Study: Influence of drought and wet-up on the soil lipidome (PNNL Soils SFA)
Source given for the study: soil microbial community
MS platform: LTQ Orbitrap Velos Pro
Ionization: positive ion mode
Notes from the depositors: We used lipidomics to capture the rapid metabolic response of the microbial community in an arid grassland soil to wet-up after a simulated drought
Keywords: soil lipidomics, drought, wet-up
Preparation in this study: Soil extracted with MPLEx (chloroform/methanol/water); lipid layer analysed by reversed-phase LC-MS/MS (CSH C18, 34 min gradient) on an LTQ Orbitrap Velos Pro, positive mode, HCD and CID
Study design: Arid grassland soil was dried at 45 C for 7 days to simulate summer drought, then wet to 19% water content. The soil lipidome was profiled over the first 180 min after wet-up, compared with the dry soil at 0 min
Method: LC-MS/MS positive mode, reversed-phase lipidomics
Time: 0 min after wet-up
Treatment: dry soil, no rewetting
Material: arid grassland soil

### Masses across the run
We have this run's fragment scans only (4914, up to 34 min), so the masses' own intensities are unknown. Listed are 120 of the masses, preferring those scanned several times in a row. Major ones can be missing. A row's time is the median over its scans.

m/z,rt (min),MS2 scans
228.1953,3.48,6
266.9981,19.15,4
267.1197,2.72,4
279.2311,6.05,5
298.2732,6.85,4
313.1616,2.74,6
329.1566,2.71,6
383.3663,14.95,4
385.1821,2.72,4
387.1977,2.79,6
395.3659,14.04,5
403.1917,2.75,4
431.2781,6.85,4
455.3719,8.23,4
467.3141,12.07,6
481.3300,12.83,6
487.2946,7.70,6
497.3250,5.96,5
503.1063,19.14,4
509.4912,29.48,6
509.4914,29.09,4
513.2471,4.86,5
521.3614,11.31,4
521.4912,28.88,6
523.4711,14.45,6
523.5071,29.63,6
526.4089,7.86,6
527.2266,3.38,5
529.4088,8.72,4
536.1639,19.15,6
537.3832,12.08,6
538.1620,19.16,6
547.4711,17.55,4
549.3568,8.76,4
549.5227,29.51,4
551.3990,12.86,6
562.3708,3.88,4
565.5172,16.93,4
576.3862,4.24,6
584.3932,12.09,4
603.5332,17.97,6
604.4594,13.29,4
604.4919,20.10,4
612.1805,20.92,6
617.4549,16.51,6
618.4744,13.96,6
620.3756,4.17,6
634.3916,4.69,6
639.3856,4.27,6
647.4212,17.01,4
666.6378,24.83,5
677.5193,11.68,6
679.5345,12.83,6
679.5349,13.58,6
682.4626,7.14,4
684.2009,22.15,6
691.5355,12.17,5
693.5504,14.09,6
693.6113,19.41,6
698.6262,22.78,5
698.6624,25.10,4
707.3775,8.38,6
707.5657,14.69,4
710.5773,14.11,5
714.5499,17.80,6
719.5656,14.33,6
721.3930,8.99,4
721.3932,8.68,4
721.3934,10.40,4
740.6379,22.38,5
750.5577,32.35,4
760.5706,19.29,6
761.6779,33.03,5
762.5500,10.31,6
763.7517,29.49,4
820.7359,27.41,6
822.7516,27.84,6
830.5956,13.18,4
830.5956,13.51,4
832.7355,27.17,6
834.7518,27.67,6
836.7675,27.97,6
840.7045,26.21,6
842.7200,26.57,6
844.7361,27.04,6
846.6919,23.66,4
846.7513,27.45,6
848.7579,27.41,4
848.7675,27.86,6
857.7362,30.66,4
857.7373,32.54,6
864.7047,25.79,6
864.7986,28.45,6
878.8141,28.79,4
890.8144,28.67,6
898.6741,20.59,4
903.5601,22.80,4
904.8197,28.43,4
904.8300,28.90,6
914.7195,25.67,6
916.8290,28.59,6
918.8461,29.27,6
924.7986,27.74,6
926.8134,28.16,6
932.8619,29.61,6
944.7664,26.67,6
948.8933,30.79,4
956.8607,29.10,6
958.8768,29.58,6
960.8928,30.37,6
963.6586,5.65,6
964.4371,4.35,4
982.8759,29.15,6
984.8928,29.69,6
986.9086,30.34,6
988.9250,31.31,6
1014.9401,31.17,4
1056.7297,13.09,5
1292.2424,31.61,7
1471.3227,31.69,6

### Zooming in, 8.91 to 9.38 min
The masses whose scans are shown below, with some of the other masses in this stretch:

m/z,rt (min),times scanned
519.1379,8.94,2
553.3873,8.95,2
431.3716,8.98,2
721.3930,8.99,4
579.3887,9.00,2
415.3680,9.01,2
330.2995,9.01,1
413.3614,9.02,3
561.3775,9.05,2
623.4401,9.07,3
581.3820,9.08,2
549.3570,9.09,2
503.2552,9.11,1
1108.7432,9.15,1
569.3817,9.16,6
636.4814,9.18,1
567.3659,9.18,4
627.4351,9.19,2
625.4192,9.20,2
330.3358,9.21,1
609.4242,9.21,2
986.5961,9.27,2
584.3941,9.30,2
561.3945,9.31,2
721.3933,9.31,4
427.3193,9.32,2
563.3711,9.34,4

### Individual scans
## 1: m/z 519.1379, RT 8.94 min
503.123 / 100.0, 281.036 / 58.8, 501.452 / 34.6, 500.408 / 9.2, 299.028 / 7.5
Likely siloxane background ion. A better scan would help confirm this.

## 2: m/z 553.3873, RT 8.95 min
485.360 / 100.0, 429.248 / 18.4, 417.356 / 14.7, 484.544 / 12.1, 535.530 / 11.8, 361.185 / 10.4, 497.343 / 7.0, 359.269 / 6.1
Ion C35H53O5+, likely [M+H]+ of C35H52O5; structure open. Likely class: Prenol lipids. A better scan would help confirm this.
Peaks:
- 485.360 C31H49O4+ loss of C4H4O
Possible structures for C35H52O5 [M+H]+ (probability):
- CC(C)=CCCC(C)=CCC12CC3CC(C(C)(C)O)C(CC=C(C)C)(C1=O)C(=O)C(C(=O)C(C)C)(C2=O)C3(C)C, p=0.13
- not listed, p=0.87

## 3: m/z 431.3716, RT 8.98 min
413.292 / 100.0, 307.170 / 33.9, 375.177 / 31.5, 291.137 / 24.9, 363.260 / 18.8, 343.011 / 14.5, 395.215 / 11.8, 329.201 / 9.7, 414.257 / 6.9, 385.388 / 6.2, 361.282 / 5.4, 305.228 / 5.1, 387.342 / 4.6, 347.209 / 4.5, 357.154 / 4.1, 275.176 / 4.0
Ion formula probably C25H51O5+. Another ion of the same compound would help confirm this. Some main peaks are unassigned, so the spectrum may be mixed.

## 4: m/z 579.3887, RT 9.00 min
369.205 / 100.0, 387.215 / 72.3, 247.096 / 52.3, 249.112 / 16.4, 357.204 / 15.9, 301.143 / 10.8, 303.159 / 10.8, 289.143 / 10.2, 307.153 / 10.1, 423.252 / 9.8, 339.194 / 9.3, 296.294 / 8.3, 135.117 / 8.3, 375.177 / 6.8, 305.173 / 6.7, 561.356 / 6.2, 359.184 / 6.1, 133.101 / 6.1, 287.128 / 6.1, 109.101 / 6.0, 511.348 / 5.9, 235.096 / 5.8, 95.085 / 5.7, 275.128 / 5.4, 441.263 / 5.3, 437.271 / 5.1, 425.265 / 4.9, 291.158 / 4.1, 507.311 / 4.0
Fragments with one fitting formula: 135.117 C10H15+, 133.101 C10H13+, 109.101 C8H13+, 95.085 C7H11+.

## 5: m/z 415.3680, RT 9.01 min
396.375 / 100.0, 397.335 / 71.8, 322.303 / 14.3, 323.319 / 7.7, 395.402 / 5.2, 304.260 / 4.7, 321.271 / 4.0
Ion formula probably C25H49O4+. What was isolated is the M+2 isotope of that ion.

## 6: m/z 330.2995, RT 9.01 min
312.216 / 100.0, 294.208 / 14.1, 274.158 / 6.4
Ion formula probably C19H40NO3+. A better scan would help confirm this. Some main peaks are unassigned, so the spectrum may be mixed.

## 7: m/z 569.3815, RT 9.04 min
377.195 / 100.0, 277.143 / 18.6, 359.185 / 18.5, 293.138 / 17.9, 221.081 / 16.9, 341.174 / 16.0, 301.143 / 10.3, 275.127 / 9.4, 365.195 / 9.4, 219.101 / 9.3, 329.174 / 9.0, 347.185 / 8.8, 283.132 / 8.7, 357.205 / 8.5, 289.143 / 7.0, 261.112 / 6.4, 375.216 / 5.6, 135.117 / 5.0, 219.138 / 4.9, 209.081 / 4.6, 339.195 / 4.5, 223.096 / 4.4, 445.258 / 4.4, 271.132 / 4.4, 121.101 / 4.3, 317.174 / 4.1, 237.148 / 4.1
Ion C35H53O6+, likely [M+H]+ of C35H52O6; structure open.
Peaks:
- 121.101 C9H13+
- 135.117 C10H15+
- 209.081 C11H13O4+
- 219.101 C13H15O3+
- 219.138 C14H19O2+
- 221.081 C12H13O4+
- 223.096 C12H15O4+
- 237.148 C14H21O3+
- 261.112 C15H17O4+
- 271.132 C17H19O3+
- 275.127 C16H19O4+
- 277.143 C16H21O4+
- 283.132 C18H19O3+
- 289.143 C17H21O4+
- 293.138 C16H21O5+
- 301.143 C18H21O4+
- 317.174 C19H25O4+
- 329.174 C20H25O4+
- 339.195 C22H27O3+
- 341.174 C21H25O4+
- 347.185 C20H27O5+
- 357.205 C22H29O4+
- 359.185 C21H27O5+
- 365.195 C20H29O6+
- 375.216 C22H31O5+
- 377.195 C21H29O6+
- 445.258 C26H37O6+

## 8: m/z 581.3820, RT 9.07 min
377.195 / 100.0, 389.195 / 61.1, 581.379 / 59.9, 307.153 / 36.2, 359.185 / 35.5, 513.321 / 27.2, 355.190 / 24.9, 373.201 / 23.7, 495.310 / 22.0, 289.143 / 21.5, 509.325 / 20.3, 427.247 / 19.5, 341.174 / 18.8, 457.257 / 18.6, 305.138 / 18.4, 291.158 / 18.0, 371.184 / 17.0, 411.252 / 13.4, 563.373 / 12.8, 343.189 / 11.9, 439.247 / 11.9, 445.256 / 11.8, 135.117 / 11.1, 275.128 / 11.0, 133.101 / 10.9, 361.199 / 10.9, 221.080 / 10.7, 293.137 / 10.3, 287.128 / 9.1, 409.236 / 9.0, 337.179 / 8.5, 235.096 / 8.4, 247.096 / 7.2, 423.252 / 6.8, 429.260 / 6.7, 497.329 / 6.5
Ion formula probably C36H53O6+.
Peaks:
- 133.101 C10H13+
- 135.117 C10H15+
- 221.080 C12H13O4+
- 235.096 C13H15O4+
- 247.096 C14H15O4+
- 275.128 C16H19O4+
- 287.128 C17H19O4+
- 289.143 C17H21O4+
- 291.158 C17H23O4+
- 293.137 C16H21O5+
- 305.138 C17H21O5+
- 307.153 C17H23O5+
- 337.179 C22H25O3+
- 341.174 C21H25O4+
- 343.189 C21H27O4+
- 355.190 C22H27O4+
- 359.185 C21H27O5+
- 361.199 C21H29O5+
- 371.184 C22H27O5+
- 373.201 C22H29O5+
- 377.195 C21H29O6+
- 389.195 C22H29O6+
- 409.236 C26H33O4+
- 411.252 C26H35O4+
- 423.252 C27H35O4+
- 427.247 C26H35O5+
- 439.247 C27H35O5+
- 445.256 C26H37O6+
- 457.257 C27H37O6+
- 495.310 C31H43O5+ loss of C5H10O
- 509.325 C32H45O5+ loss of C4H8O
- 513.321 C31H45O6+ loss of C5H8
- 563.373 C36H51O5+ loss of H2O
- 581.379 C36H53O6+ (precursor)

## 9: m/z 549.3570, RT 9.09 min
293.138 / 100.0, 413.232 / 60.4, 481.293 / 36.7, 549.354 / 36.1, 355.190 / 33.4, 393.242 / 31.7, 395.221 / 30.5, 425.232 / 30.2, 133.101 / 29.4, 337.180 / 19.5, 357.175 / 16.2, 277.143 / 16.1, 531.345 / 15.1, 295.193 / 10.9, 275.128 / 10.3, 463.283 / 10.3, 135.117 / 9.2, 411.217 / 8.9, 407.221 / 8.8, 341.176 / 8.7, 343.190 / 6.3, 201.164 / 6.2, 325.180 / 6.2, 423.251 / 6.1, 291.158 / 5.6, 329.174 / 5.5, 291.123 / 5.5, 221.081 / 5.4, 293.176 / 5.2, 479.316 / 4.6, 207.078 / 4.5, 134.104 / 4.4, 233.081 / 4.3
Ion formula probably C36H45N4O+. A better scan would help confirm this.
Peaks:
- 133.101 C10H13+
- 135.117 C10H15+
- 201.164 C15H21+
- 221.081 C13H9N4+
- 233.081 C14H9N4+
- 275.128 C17H15N4+
- 277.143 C17H17N4+
- 291.123 C17H15N4O+
- 291.158 C18H19N4+
- 293.138 C17H17N4O+
- 293.176 C18H21N4+
- 295.193 C20H25NO+•
- 329.174 C21H21N4+
- 341.176 C22H21N4+
- 343.190 C22H23N4+
- 355.190 C23H23N4+
- 395.221 C26H27N4+
- 407.221 C27H27N4+
- 411.217 C26H27N4O+
- 413.232 C26H29N4O+
- 423.251 C28H31N4+
- 425.232 C27H29N4O+
- 463.283 C31H35N4+ loss of C5H10O
- 479.316 C32H39N4+ loss of C4H6O
- 481.293 C31H37N4O+ loss of C5H8
- 531.345 C36H43N4+ loss of H2O
- 549.354 C36H45N4O+ (precursor)

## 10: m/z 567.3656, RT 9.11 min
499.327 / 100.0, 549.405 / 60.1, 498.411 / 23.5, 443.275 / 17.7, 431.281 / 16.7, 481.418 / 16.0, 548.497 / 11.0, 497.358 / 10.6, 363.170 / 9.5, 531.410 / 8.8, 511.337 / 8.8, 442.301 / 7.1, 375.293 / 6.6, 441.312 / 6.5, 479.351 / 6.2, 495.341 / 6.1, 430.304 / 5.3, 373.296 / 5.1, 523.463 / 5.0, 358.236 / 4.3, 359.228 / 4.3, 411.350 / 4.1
Ion formula probably C35H51O6+. A better scan would help confirm this. Some main peaks are unassigned, so the spectrum may be mixed.

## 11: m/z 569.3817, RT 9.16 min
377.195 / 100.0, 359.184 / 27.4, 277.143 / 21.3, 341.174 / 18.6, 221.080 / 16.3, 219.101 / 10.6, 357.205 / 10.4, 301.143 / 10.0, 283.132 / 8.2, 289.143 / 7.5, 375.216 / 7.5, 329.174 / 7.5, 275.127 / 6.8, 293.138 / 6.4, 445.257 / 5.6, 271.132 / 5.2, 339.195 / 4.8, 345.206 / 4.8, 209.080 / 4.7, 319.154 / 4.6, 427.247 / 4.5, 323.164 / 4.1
Ion C35H53O6+, likely [M+H]+ of C35H52O6; structure open.
Peaks:
- 209.080 C11H13O4+
- 219.101 C13H15O3+
- 221.080 C12H13O4+
- 271.132 C17H19O3+
- 275.127 C16H19O4+
- 277.143 C16H21O4+
- 283.132 C18H19O3+
- 289.143 C17H21O4+
- 293.138 C16H21O5+
- 301.143 C18H21O4+
- 319.154 C18H23O5+
- 323.164 C21H23O3+
- 329.174 C20H25O4+
- 339.195 C22H27O3+
- 341.174 C21H25O4+
- 345.206 C21H29O4+
- 357.205 C22H29O4+
- 359.184 C21H27O5+
- 375.216 C22H31O5+
- 377.195 C21H29O6+
- 427.247 C26H35O5+
- 445.257 C26H37O6+

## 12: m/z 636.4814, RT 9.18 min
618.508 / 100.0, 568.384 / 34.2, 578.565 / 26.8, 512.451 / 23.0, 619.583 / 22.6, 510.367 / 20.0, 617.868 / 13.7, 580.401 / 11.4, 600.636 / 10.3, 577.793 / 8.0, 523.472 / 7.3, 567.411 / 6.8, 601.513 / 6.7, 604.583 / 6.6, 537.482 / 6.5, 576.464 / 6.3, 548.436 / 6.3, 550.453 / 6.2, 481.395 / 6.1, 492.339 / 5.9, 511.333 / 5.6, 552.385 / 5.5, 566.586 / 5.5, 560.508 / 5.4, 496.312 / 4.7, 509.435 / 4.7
Ion formula probably C37H66NO7+. A better scan would help confirm this.

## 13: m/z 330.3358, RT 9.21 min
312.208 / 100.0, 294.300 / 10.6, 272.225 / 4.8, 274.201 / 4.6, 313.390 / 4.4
Ion formula probably C20H44NO2+. Some main peaks are unassigned, so the spectrum may be mixed.

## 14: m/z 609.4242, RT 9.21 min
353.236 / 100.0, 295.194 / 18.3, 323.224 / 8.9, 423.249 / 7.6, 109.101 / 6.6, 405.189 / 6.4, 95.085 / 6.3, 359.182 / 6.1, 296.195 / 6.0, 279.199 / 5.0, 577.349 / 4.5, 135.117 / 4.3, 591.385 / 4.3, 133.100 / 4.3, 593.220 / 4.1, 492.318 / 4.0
Fragments with one fitting formula: 109.101 C8H13+, 95.085 C7H11+.

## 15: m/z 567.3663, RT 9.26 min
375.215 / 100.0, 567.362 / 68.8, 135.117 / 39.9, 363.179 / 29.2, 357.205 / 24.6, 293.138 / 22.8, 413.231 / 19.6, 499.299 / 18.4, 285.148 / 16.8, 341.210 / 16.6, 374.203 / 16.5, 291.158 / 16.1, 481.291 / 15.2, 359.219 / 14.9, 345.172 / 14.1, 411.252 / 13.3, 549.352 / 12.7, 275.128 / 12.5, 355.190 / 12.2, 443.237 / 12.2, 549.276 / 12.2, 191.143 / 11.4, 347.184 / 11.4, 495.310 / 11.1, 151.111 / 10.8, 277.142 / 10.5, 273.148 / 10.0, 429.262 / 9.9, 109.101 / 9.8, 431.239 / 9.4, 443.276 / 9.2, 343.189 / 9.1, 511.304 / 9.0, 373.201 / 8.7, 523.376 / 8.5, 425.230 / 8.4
Fragments with one fitting formula: 151.111 C10H15O+, 135.117 C10H15+, 109.101 C8H13+.

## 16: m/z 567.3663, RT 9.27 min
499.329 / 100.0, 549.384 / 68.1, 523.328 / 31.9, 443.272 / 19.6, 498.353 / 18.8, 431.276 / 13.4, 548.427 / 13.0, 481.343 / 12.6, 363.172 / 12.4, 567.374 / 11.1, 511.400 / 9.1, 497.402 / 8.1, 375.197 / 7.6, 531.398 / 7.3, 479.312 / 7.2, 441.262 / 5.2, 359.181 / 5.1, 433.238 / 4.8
Ion formula probably C35H51O6+. A better scan would help confirm this. Some main peaks are unassigned, so the spectrum may be mixed.

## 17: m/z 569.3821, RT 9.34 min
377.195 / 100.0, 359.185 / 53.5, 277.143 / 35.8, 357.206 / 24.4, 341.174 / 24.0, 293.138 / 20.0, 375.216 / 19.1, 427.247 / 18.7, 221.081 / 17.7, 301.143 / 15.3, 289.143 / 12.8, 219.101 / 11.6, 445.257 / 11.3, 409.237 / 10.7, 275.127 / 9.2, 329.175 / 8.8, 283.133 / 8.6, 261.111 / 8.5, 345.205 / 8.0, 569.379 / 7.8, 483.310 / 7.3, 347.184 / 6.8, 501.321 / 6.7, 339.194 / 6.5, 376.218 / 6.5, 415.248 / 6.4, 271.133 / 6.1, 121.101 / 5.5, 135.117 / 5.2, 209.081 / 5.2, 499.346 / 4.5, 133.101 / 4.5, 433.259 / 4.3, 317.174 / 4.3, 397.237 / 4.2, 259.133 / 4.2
Ion C35H53O6+, likely [M+H]+ of C35H52O6; structure open.
Peaks:
- 121.101 C9H13+
- 133.101 C10H13+
- 135.117 C10H15+
- 209.081 C11H13O4+
- 219.101 C13H15O3+
- 221.081 C12H13O4+
- 259.133 C16H19O3+
- 261.111 C15H17O4+
- 271.133 C17H19O3+
- 275.127 C16H19O4+
- 277.143 C16H21O4+
- 283.133 C18H19O3+
- 289.143 C17H21O4+
- 293.138 C16H21O5+
- 301.143 C18H21O4+
- 317.174 C19H25O4+
- 329.175 C20H25O4+
- 339.194 C22H27O3+
- 341.174 C21H25O4+
- 345.205 C21H29O4+
- 347.184 C20H27O5+
- 357.206 C22H29O4+
- 359.185 C21H27O5+
- 375.216 C22H31O5+
- 377.195 C21H29O6+
- 397.237 C25H33O4+
- 409.237 C26H33O4+
- 415.248 C25H35O5+
- 427.247 C26H35O5+
- 433.259 C25H37O6+
- 445.257 C26H37O6+
- 483.310 C30H43O5+ loss of C5H10O
- 501.321 C30H45O6+ loss of C5H8
- 569.379 C35H53O6+ (precursor)

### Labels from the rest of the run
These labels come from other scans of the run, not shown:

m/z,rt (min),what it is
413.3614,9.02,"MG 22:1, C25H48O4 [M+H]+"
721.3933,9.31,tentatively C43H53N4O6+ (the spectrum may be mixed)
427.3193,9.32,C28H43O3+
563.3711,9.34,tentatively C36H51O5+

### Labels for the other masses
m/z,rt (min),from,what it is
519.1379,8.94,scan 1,probably a siloxane background ion
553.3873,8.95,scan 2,probably C35H52O5 [M+H]+
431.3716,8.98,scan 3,tentatively C25H51O5+ (the spectrum may be mixed)
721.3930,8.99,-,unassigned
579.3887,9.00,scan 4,unassigned
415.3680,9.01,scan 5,perhaps an isotope peak of C25H49O4+
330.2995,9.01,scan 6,tentatively C19H40NO3+ (the spectrum may be mixed)
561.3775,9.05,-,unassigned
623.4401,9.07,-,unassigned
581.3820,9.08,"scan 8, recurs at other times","tentatively C36H53O6+ (perhaps background, or a peak's tail)"
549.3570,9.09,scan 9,tentatively C36H45N4O+
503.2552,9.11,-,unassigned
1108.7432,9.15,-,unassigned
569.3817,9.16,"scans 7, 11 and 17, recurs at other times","probably C35H52O6 [M+H]+ (perhaps background, or a peak's tail)"
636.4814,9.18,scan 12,tentatively C37H66NO7+
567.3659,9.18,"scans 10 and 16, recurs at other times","tentatively C35H51O6+ (the spectrum may be mixed) (perhaps background, or a peak's tail)"
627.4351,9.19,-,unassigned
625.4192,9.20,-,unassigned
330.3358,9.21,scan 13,tentatively C20H44NO2+ (the spectrum may be mixed)
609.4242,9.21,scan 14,unassigned
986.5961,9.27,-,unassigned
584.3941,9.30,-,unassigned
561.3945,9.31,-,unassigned